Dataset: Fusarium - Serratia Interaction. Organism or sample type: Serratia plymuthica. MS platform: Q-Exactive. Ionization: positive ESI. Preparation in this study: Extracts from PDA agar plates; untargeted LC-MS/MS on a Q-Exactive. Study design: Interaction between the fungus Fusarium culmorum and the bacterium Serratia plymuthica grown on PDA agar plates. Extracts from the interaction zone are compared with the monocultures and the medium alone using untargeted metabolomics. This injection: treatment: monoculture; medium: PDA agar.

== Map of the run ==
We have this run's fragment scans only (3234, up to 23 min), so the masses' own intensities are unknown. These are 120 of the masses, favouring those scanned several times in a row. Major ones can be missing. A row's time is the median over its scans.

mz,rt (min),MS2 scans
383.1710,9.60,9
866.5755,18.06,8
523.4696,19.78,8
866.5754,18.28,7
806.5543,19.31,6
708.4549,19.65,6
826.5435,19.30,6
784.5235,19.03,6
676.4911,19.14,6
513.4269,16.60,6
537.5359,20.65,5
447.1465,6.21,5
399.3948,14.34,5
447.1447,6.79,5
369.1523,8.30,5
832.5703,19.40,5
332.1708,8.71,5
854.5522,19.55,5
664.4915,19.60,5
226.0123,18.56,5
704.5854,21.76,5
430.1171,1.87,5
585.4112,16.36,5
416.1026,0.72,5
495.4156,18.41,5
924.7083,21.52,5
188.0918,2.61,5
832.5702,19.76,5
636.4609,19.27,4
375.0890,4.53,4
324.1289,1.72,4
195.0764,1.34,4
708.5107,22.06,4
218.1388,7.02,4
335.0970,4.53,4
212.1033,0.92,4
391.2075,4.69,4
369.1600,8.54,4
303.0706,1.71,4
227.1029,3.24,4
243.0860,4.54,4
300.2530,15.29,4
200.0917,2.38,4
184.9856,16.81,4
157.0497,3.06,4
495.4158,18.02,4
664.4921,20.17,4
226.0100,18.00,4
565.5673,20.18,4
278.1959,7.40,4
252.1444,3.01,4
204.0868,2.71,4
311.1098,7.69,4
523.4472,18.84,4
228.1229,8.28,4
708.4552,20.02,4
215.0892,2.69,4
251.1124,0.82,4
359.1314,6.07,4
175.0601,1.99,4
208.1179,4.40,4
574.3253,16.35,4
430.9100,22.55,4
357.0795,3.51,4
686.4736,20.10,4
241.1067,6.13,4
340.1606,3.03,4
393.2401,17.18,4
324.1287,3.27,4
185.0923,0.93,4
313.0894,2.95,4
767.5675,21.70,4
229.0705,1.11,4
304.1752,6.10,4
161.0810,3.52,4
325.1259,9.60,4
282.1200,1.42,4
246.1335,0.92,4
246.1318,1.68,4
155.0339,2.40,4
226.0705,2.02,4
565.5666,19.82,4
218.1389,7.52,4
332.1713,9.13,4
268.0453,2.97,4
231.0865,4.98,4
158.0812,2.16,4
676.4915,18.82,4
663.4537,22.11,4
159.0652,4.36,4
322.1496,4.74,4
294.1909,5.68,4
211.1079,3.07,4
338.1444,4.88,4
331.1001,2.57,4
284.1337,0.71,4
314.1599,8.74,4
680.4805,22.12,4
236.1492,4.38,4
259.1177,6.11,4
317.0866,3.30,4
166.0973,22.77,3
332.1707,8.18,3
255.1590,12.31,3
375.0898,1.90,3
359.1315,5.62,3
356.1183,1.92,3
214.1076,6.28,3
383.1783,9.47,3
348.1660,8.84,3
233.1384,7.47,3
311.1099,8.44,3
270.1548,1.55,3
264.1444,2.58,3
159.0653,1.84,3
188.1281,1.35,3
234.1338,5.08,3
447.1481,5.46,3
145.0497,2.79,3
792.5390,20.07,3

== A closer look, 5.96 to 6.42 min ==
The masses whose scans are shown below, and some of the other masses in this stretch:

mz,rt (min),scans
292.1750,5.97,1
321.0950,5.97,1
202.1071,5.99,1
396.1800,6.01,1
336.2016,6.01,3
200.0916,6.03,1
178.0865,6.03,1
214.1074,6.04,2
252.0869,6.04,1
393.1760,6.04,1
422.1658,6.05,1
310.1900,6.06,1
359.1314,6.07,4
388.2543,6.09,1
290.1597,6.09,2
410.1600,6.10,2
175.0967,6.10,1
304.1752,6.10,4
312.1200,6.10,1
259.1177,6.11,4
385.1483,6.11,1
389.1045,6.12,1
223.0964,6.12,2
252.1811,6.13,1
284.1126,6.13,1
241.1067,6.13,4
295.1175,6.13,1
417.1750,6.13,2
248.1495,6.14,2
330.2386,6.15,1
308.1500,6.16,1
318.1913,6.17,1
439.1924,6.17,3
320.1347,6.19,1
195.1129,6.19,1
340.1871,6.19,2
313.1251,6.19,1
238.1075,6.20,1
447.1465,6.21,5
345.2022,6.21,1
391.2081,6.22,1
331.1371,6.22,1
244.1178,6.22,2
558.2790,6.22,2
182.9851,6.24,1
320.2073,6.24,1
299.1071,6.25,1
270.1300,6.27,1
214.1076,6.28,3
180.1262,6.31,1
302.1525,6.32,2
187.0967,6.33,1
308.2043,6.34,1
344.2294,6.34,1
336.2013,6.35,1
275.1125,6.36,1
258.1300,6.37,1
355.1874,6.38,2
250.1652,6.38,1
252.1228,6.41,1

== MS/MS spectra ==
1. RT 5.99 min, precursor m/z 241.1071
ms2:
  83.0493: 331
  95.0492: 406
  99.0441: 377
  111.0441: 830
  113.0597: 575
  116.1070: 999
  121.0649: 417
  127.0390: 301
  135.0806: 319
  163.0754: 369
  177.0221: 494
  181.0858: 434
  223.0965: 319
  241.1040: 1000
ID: Neutral losses: H2O to 223.0965, C2H4O2 to 181.0858, C6H10O4 to 95.0492. Low-mass fragments fit 135.0806 C9H11O+, 127.0390 C6H7O3+, 121.0649 C8H9O+, 99.0441 C5H7O2+, 95.0492 C6H7O+, 83.0493 C5H7O+.

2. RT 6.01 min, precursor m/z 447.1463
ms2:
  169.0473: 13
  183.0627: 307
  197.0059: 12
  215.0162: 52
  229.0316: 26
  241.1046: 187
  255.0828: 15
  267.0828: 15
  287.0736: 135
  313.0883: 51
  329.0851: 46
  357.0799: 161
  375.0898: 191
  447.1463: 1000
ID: Formula candidates: C17H28NaO12+ 0.10.

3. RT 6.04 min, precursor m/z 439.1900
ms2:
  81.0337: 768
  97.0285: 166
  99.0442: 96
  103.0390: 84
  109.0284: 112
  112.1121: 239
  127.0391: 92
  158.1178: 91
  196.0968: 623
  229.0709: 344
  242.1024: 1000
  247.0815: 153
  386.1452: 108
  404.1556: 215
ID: Likely formula C17H27NO11 ([M+NH4]+, ion C17H31N2O11+).
Assigned peaks: 404.1556 C17H26NO10+ (loss of H2O + NH3); 386.1452 C17H24NO9+ (loss of 2 H2O + NH3); 247.0815 C10H15O7+; 242.1024 C11H16NO5+; 229.0709 C10H13O6+; 196.0968 C10H14NO3+; 158.1178 C8H16NO2+; 127.0391 C6H7O3+; 112.1121 C7H14N+; 109.0284 C6H5O2+; 103.0390 C4H7O3+; 99.0442 C5H7O2+; 97.0285 C5H5O2+; 81.0337 C5H5O+

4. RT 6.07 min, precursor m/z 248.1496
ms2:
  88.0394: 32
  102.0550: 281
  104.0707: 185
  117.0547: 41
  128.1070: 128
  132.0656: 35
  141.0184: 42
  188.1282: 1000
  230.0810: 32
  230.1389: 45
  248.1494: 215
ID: Likely formula C11H21NO5 ([M+H]+, ion C11H22NO5+).
Assigned peaks: 248.1494 precursor; 230.1389 C11H20NO4+ (loss of H2O); 188.1282 C9H18NO3+ (loss of C2H4O2); 128.1070 C7H14NO+; 117.0547 C5H9O3+; 104.0707 C4H10NO2+; 102.0550 C4H8NO2+

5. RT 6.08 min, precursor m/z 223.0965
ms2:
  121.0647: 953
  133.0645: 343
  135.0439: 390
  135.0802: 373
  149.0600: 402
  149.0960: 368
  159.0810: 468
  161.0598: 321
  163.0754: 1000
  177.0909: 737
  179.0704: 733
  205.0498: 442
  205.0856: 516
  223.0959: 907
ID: Ion formula C12H15O4+; adduct and structure open.
Assigned peaks: 223.0959 precursor; 205.0856 C12H13O3+ (loss of H2O); 179.0704 C10H11O3+ (loss of C2H4O); 177.0909 C11H13O2+ (loss of CH2O2); 163.0754 C10H11O2+ (loss of C2H4O2); 161.0598 C10H9O2+ (loss of C2H6O2); 159.0810 C11H11O+ (loss of CH2O2 + H2O); 149.0960 C10H13O+ (loss of C2H2O3); 149.0600 C9H9O2+ (loss of C3H6O2); 135.0802 C9H11O+ (loss of C3H4O3); 135.0439 C8H7O2+ (loss of C4H8O2); 133.0645 C9H9O+ (loss of C3H6O3); 121.0647 C8H9O+

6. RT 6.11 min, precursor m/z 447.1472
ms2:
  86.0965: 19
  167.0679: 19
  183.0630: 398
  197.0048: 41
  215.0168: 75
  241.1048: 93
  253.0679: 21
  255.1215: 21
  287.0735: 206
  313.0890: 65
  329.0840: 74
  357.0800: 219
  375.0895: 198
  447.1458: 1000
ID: No confident match or formula.

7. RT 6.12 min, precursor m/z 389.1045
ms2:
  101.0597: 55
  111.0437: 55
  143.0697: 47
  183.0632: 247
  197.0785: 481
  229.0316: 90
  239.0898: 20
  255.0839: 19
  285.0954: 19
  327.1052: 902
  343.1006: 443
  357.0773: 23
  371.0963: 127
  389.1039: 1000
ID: Likely formula C14H22O11 ([M+Na]+, ion C14H22NaO11+). A better scan would help confirm this.
Assigned peaks: 389.1039 precursor; 371.0963 C14H20NaO10+ (loss of H2O); 343.1006 C13H20NaO9+ (loss of CH2O2); 327.1052 C13H20NaO8+ (loss of CH2O3); 229.0316 C7H10NaO7+; 197.0785 C8H14NaO4+; 183.0632 C7H12NaO4+; 143.0697 C7H11O3+; 111.0437 C6H7O2+; 101.0597 C5H9O2+

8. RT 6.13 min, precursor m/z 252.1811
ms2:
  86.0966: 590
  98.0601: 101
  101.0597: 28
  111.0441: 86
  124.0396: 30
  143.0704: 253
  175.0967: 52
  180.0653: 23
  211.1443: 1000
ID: Low-mass fragments fit 86.0966 C5H12N+.

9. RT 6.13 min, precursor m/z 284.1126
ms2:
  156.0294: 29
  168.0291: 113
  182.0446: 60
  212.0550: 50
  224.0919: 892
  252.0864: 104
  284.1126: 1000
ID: Likely formula C13H17NO6 ([M+H]+, ion C13H18NO6+).
Assigned peaks: 284.1126 precursor; 252.0864 C12H14NO5+ (loss of CH4O); 224.0919 C11H14NO4+ (loss of C2H4O2); 212.0550 C9H10NO5+ (loss of C4H8O); 182.0446 C8H8NO4+; 168.0291 C7H6NO4+
Possible structures for C13H17NO6 [M+H]+ (probability): COC(=O)C(CC(C)C)NC(=O)c1cc(=O)c(O)co1 (in silico): 12%; something else: 88%

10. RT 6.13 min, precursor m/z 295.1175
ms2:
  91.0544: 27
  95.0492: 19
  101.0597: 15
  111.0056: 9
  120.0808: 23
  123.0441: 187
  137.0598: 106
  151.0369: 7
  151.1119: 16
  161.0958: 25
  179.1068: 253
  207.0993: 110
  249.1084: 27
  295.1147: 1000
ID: Low-mass fragments fit 151.1119 C10H15O+, 123.0441 C7H7O2+, 120.0808 C8H10N+, 95.0492 C6H7O+, 91.0544 C7H7+.

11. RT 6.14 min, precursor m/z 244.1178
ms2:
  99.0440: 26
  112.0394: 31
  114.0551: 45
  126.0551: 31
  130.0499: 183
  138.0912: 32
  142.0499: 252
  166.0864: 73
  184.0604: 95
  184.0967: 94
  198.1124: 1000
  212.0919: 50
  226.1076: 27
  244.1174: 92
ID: Ion formula C11H18NO5+; adduct and structure open.
Assigned peaks: 244.1174 precursor; 212.0919 C10H14NO4+ (loss of CH4O); 198.1124 C10H16NO3+ (loss of CH2O2); 184.0967 C9H14NO3+ (loss of C2H4O2); 184.0604 C8H10NO4+ (loss of C3H8O); 166.0864 C9H12NO2+ (loss of C2H6O3); 142.0499 C6H8NO3+; 130.0499 C5H8NO3+; 114.0551 C5H8NO2+
Possible structures for C11H19NO6 [M+H-H2O]+ (probability): Leucinopine, CC(C)CC(NC(CCC(=O)O)C(=O)O)C(=O)O: 19%; something else: 81%

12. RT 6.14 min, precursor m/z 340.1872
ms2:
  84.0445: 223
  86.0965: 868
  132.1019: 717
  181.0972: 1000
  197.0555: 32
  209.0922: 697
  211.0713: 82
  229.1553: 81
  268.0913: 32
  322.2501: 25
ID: Likely formula C16H25N3O5 ([M+H]+, ion C16H26N3O5+).
Assigned peaks: 229.1553 C11H21N2O3+; 211.0713 C9H11N2O4+; 209.0922 C10H13N2O3+; 181.0972 C9H13N2O2+; 132.1019 C6H14NO2+; 86.0965 C5H12N+; 84.0445 C4H6NO+
Possible structures for C16H25N3O5 [M+H]+ (probability): CC(C)CC(NC(=O)C1CCCN1C(=O)C1CCC(=O)N1)C(=O)O (in silico): 8%; CCC(C)C(NC(=O)C1CCCN1C(=O)C1CCC(=O)N1)C(=O)O (in silico): 6%; something else: 86%

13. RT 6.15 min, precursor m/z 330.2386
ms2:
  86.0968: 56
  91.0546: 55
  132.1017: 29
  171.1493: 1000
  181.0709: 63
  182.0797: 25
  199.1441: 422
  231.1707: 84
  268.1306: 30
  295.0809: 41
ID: Likely formula C16H31N3O4 ([M+H]+, ion C16H32N3O4+).
Assigned peaks: 231.1707 C11H23N2O3+ (loss of C5H9NO); 199.1441 C10H19N2O2+; 171.1493 C9H19N2O+; 91.0546 C7H7+; 86.0968 C5H12N+
Possible structures for C16H31N3O4 [M+H]+ (probability): Val-Val-Ile, CCC(C)C(NC(=O)C(NC(=O)C(N)C(C)C)C(C)C)C(=O)O: 25%; Val-Val-Leu, CC(C)CC(NC(=O)C(NC(=O)C(N)C(C)C)C(C)C)C(=O)O: 16%; something else: 59%

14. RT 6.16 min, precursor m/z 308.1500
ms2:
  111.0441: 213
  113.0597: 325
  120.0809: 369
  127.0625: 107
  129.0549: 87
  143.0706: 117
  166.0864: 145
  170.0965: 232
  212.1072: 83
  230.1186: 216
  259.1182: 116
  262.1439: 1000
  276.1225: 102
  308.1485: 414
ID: Likely formula C16H21NO5 ([M+H]+, ion C16H22NO5+).
Assigned peaks: 308.1485 precursor; 276.1225 C15H18NO4+ (loss of CH4O); 262.1439 C15H20NO3+ (loss of CH2O2); 230.1186 C14H16NO2+ (loss of C2H6O3); 212.1072 C14H14NO+; 170.0965 C12H12N+; 166.0864 C9H12NO2+; 143.0706 C7H11O3+; 129.0549 C6H9O3+; 120.0809 C8H10N+; 113.0597 C6H9O2+; 111.0441 C6H7O2+

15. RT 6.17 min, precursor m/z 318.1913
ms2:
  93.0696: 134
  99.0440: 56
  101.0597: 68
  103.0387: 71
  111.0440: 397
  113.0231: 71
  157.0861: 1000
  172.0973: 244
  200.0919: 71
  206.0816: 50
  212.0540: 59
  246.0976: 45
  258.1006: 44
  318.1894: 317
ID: Likely formula C15H27NO6 ([M+H]+, ion C15H28NO6+).
Assigned peaks: 318.1894 precursor; 246.0976 C10H16NO6+ (loss of C5H12); 200.0919 C9H14NO4+; 172.0973 C8H14NO3+; 157.0861 C8H13O3+; 113.0231 C5H5O3+; 111.0440 C6H7O2+; 103.0387 C4H7O3+; 101.0597 C5H9O2+; 99.0440 C5H7O2+; 93.0696 C7H9+

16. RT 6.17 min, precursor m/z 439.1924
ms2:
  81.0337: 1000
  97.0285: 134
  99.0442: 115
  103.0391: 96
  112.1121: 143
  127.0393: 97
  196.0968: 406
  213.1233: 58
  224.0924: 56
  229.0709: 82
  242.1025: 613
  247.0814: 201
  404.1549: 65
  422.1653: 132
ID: Best ion formula, uncertain: C17H31N2O11+.
Assigned peaks: 422.1653 C17H28NO11+ (loss of NH3); 404.1549 C17H26NO10+ (loss of H2O + NH3); 247.0814 C10H15O7+; 242.1025 C11H16NO5+; 229.0709 C10H13O6+; 224.0924 C11H14NO4+; 213.1233 C10H17N2O3+; 196.0968 C10H14NO3+; 127.0393 C6H7O3+; 112.1121 C7H14N+; 103.0391 C4H7O3+; 99.0442 C5H7O2+; 97.0285 C5H5O2+; 81.0337 C5H5O+

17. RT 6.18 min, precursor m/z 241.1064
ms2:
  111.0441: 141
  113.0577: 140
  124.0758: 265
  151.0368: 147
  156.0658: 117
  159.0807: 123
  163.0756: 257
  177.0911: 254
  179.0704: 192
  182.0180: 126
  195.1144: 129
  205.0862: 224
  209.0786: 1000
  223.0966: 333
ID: Best ion formula, uncertain: C12H17O5+. A better scan would help confirm this.

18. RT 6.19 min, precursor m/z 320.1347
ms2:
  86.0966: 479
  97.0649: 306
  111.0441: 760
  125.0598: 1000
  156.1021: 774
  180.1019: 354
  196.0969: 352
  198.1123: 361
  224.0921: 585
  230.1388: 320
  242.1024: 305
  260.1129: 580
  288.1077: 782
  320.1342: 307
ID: Ion formula C13H22NO8+; adduct and structure open.
Assigned peaks: 320.1342 precursor; 288.1077 C12H18NO7+ (loss of CH4O); 260.1129 C11H18NO6+ (loss of C2H4O2); 242.1024 C11H16NO5+ (loss of C2H6O3); 230.1388 C11H20NO4+ (loss of C2H2O4); 224.0921 C11H14NO4+; 198.1123 C10H16NO3+; 196.0969 C10H14NO3+; 180.1019 C10H14NO2+; 156.1021 C8H14NO2+; 125.0598 C7H9O2+; 111.0441 C6H7O2+; 97.0649 C6H9O+; 86.0966 C5H12N+

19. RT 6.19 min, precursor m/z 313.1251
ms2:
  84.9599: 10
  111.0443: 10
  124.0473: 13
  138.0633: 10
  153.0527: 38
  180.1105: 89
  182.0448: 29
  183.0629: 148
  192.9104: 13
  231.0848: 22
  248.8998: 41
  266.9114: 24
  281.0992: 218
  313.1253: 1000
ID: Neutral losses: CH4O to 281.0992.

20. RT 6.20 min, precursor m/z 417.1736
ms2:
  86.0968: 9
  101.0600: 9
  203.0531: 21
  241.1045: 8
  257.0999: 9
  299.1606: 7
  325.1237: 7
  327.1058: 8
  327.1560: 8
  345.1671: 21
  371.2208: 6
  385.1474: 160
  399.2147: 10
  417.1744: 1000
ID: Best ion formula, uncertain: C17H30NaO10+.
Assigned peaks: 417.1744 precursor; 385.1474 C16H26NaO9+ (loss of CH4O); 257.0999 C10H18NaO6+; 241.1045 C10H18NaO5+; 203.0531 C6H12NaO6+; 101.0600 C5H9O2+

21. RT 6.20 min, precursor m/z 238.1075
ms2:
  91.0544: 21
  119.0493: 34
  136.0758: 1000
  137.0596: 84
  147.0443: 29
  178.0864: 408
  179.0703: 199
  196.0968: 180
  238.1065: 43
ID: Tentatively methyl (2S)-2-acetamido-3-(4-hydroxyphenyl)propanoate, COC(=O)C(Cc1ccc(O)cc1)NC(C)=O (C12H15NO4, [M+H]+).
Assigned peaks: 238.1065 precursor; 196.0968 C10H14NO3+ (loss of C2H2O); 179.0703 C10H11O3+ (loss of C2H5NO); 178.0864 C10H12NO2+ (loss of C2H4O2); 137.0596 C8H9O2+; 136.0758 C8H10NO+
Possible structures for C12H15NO4 [M+H]+ (probability): methyl (2S)-2-acetamido-3-(4-hydroxyphenyl)propanoate, COC(=O)C(Cc1ccc(O)cc1)NC(C)=O: 64%; something else: 36%

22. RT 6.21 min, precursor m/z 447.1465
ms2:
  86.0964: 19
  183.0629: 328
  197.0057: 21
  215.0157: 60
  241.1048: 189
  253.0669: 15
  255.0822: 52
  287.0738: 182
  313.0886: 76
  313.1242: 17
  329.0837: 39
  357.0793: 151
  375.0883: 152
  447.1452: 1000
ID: Low-mass fragments fit 86.0964 C5H12N+.

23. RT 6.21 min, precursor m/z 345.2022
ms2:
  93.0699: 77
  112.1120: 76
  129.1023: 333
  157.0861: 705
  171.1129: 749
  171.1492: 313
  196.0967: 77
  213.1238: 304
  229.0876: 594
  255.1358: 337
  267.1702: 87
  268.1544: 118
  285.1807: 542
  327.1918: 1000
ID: Likely formula C16H28N2O6 ([M+H]+, ion C16H29N2O6+). Class: Carboxylic acids and derivatives.
Assigned peaks: 327.1918 C16H27N2O5+ (loss of H2O); 285.1807 C14H25N2O4+ (loss of C2H4O2); 268.1544 C14H22NO4+ (loss of C2H7NO2); 267.1702 C14H23N2O3+ (loss of C2H6O3); 213.1238 C10H17N2O3+; 196.0967 C10H14NO3+; 171.1492 C9H19N2O+; 171.1129 C8H15N2O2+; 157.0861 C8H13O3+; 129.1023 C6H13N2O+; 112.1120 C7H14N+; 93.0699 C7H9+

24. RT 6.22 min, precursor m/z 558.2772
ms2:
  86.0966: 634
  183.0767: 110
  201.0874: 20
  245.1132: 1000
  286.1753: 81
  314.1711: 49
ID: Likely formula C24H39N5O10 ([M+H]+, ion C24H40N5O10+).
Assigned peaks: 314.1711 C14H24N3O5+; 286.1753 C13H24N3O4+; 245.1132 C10H17N2O5+; 183.0767 C8H11N2O3+; 86.0966 C5H12N+

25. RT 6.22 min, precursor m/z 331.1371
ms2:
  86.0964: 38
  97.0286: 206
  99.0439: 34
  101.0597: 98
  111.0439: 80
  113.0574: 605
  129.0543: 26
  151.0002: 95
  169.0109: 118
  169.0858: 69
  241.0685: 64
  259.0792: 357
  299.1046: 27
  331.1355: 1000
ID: Low-mass fragments fit 97.0286 C5H5O2+, 86.0964 C5H12N+. Formula candidates: C13H24NaO8+ 0.10.

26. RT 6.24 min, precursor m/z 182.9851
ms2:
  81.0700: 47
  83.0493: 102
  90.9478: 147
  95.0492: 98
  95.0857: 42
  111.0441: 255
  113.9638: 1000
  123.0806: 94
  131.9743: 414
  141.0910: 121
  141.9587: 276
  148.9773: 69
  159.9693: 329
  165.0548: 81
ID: Reads as inorganic or metal-containing ion.

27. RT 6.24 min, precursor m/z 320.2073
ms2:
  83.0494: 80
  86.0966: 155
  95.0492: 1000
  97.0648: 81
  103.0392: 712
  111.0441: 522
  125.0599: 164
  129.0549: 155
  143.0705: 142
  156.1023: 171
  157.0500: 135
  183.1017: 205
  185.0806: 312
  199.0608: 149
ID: Low-mass fragments fit 156.1023 C8H14NO2+, 143.0705 C7H11O3+, 129.0549 C6H9O3+, 111.0441 C6H7O2+, 103.0392 C4H7O3+, 97.0648 C6H9O+, 95.0492 C6H7O+, 86.0966 C5H12N+, 83.0494 C5H7O+. Formula candidates: C15H30NO6+ 0.42.

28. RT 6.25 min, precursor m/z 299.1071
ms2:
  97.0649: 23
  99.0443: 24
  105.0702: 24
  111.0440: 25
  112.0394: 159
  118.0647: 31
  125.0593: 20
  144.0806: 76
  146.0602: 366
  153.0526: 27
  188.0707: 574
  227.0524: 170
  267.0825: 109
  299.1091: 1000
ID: Low-mass fragments fit 144.0806 C10H10N+, 118.0647 C8H8N+, 112.0394 C5H6NO2+.

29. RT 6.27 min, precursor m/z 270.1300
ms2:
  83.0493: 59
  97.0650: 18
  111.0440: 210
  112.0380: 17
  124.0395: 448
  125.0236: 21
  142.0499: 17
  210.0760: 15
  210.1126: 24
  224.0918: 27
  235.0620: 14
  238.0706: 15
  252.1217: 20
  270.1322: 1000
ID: Best ion formula, uncertain: C11H21NNaO5+. Another ion of the same compound would help confirm this.
Assigned peaks: 270.1322 precursor; 252.1217 C11H19NNaO4+ (loss of H2O); 210.1126 C11H16NO3+; 125.0236 C6H5O3+; 124.0395 C6H6NO2+; 111.0440 C6H7O2+; 97.0650 C6H9O+; 83.0493 C5H7O+

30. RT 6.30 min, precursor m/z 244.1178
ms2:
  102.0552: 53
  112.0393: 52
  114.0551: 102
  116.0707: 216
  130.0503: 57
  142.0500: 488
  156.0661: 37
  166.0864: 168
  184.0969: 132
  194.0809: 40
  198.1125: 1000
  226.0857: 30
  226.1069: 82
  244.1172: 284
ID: Ion formula C11H18NO5+; adduct and structure open. Class: Carboxylic acids and derivatives.
Assigned peaks: 244.1172 precursor; 226.1069 C11H16NO4+ (loss of H2O); 198.1125 C10H16NO3+ (loss of CH2O2); 194.0809 C10H12NO3+; 184.0969 C9H14NO3+ (loss of C2H4O2); 166.0864 C9H12NO2+ (loss of C2H6O3); 142.0500 C6H8NO3+; 130.0503 C5H8NO3+; 116.0707 C5H10NO2+; 114.0551 C5H8NO2+; 112.0393 C5H6NO2+; 102.0552 C4H8NO2+
Possible structures for C11H19NO6 [M+H-H2O]+ (probability): Leucinopine, CC(C)CC(NC(CCC(=O)O)C(=O)O)C(=O)O: 19%; something else: 81%

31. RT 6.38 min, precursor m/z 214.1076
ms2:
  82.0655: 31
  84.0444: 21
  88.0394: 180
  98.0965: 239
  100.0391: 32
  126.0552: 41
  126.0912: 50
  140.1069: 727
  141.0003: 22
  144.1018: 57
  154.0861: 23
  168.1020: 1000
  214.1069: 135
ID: Likely formula C10H15NO4 ([M+H]+, ion C10H16NO4+).
Assigned peaks: 214.1069 precursor; 168.1020 C9H14NO2+ (loss of CH2O2); 144.1018 C7H14NO2+ (loss of C3H2O2); 140.1069 C8H14NO+ (loss of C2H2O3); 126.0912 C7H12NO+ (loss of C3H4O3); 126.0552 C6H8NO2+ (loss of C4H8O2); 98.0965 C6H12N+; 88.0394 C3H6NO2+
Possible structures for C10H15NO4 [M+H]+ (probability): 2-(2,4-dioxopyrrolidin-1-yl)-4-methylpentanoic acid, CC(C)CC(C(=O)O)N1CC(=O)CC1=O: 34%; 2-(2,5-dihydroxypyrrol-1-yl)-4-methylpentanoic acid, CC(C)CC(C(=O)O)n1c(O)ccc1O: 6%; something else: 60%

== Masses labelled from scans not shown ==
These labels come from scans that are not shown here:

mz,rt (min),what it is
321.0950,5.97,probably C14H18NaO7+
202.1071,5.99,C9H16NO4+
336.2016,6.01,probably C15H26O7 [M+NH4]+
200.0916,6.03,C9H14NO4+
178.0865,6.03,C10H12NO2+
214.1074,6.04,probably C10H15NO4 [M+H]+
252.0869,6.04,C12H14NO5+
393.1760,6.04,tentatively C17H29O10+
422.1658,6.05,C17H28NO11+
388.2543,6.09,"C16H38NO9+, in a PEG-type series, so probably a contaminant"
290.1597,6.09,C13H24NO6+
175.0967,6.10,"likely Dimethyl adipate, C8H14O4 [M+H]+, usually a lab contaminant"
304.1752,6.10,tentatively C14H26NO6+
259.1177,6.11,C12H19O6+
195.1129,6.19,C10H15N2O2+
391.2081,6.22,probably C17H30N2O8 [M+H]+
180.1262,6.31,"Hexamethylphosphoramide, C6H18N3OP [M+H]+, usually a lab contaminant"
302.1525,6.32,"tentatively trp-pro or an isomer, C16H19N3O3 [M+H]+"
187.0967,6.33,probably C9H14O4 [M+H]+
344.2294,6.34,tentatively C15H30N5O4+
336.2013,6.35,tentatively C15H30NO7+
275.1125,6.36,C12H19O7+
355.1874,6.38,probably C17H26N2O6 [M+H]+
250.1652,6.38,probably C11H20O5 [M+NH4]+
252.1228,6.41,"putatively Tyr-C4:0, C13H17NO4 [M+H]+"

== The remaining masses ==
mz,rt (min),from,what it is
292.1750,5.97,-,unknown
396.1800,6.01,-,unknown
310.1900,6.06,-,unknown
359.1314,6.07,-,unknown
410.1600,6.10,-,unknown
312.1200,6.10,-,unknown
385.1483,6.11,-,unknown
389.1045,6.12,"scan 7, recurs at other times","probably C14H22O11 [M+Na]+ (perhaps background, or a peak's tail)"
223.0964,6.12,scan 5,C12H15O4+
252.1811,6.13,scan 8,unknown
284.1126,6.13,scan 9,probably C13H17NO6 [M+H]+
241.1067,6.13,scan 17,tentatively C12H17O5+
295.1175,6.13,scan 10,unknown
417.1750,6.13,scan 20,tentatively C17H30NaO10+
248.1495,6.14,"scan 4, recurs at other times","probably C11H21NO5 [M+H]+ (perhaps background, or a peak's tail)"
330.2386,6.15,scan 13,probably C16H31N3O4 [M+H]+
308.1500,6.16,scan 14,probably C16H21NO5 [M+H]+
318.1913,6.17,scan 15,probably C15H27NO6 [M+H]+
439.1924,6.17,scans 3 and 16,probably C17H27NO11 [M+NH4]+
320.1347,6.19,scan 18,C13H22NO8+
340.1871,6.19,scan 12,probably C16H25N3O5 [M+H]+
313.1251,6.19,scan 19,unknown
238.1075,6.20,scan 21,"tentatively methyl (2S)-2-acetamido-3-(4-hydroxyphenyl)propanoate, C12H15NO4 [M+H]+"
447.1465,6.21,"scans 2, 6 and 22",unknown
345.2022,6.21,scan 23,probably C16H28N2O6 [M+H]+
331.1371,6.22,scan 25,unknown
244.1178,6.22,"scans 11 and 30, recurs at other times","C11H18NO5+ (perhaps background, or a peak's tail)"
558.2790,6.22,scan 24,probably C24H39N5O10 [M+H]+
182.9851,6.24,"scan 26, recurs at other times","probably an inorganic or metal-containing ion (perhaps background, or a peak's tail)"
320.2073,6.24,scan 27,unknown
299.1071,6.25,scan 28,unknown
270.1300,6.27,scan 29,tentatively C11H21NNaO5+
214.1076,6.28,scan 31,probably C10H15NO4 [M+H]+
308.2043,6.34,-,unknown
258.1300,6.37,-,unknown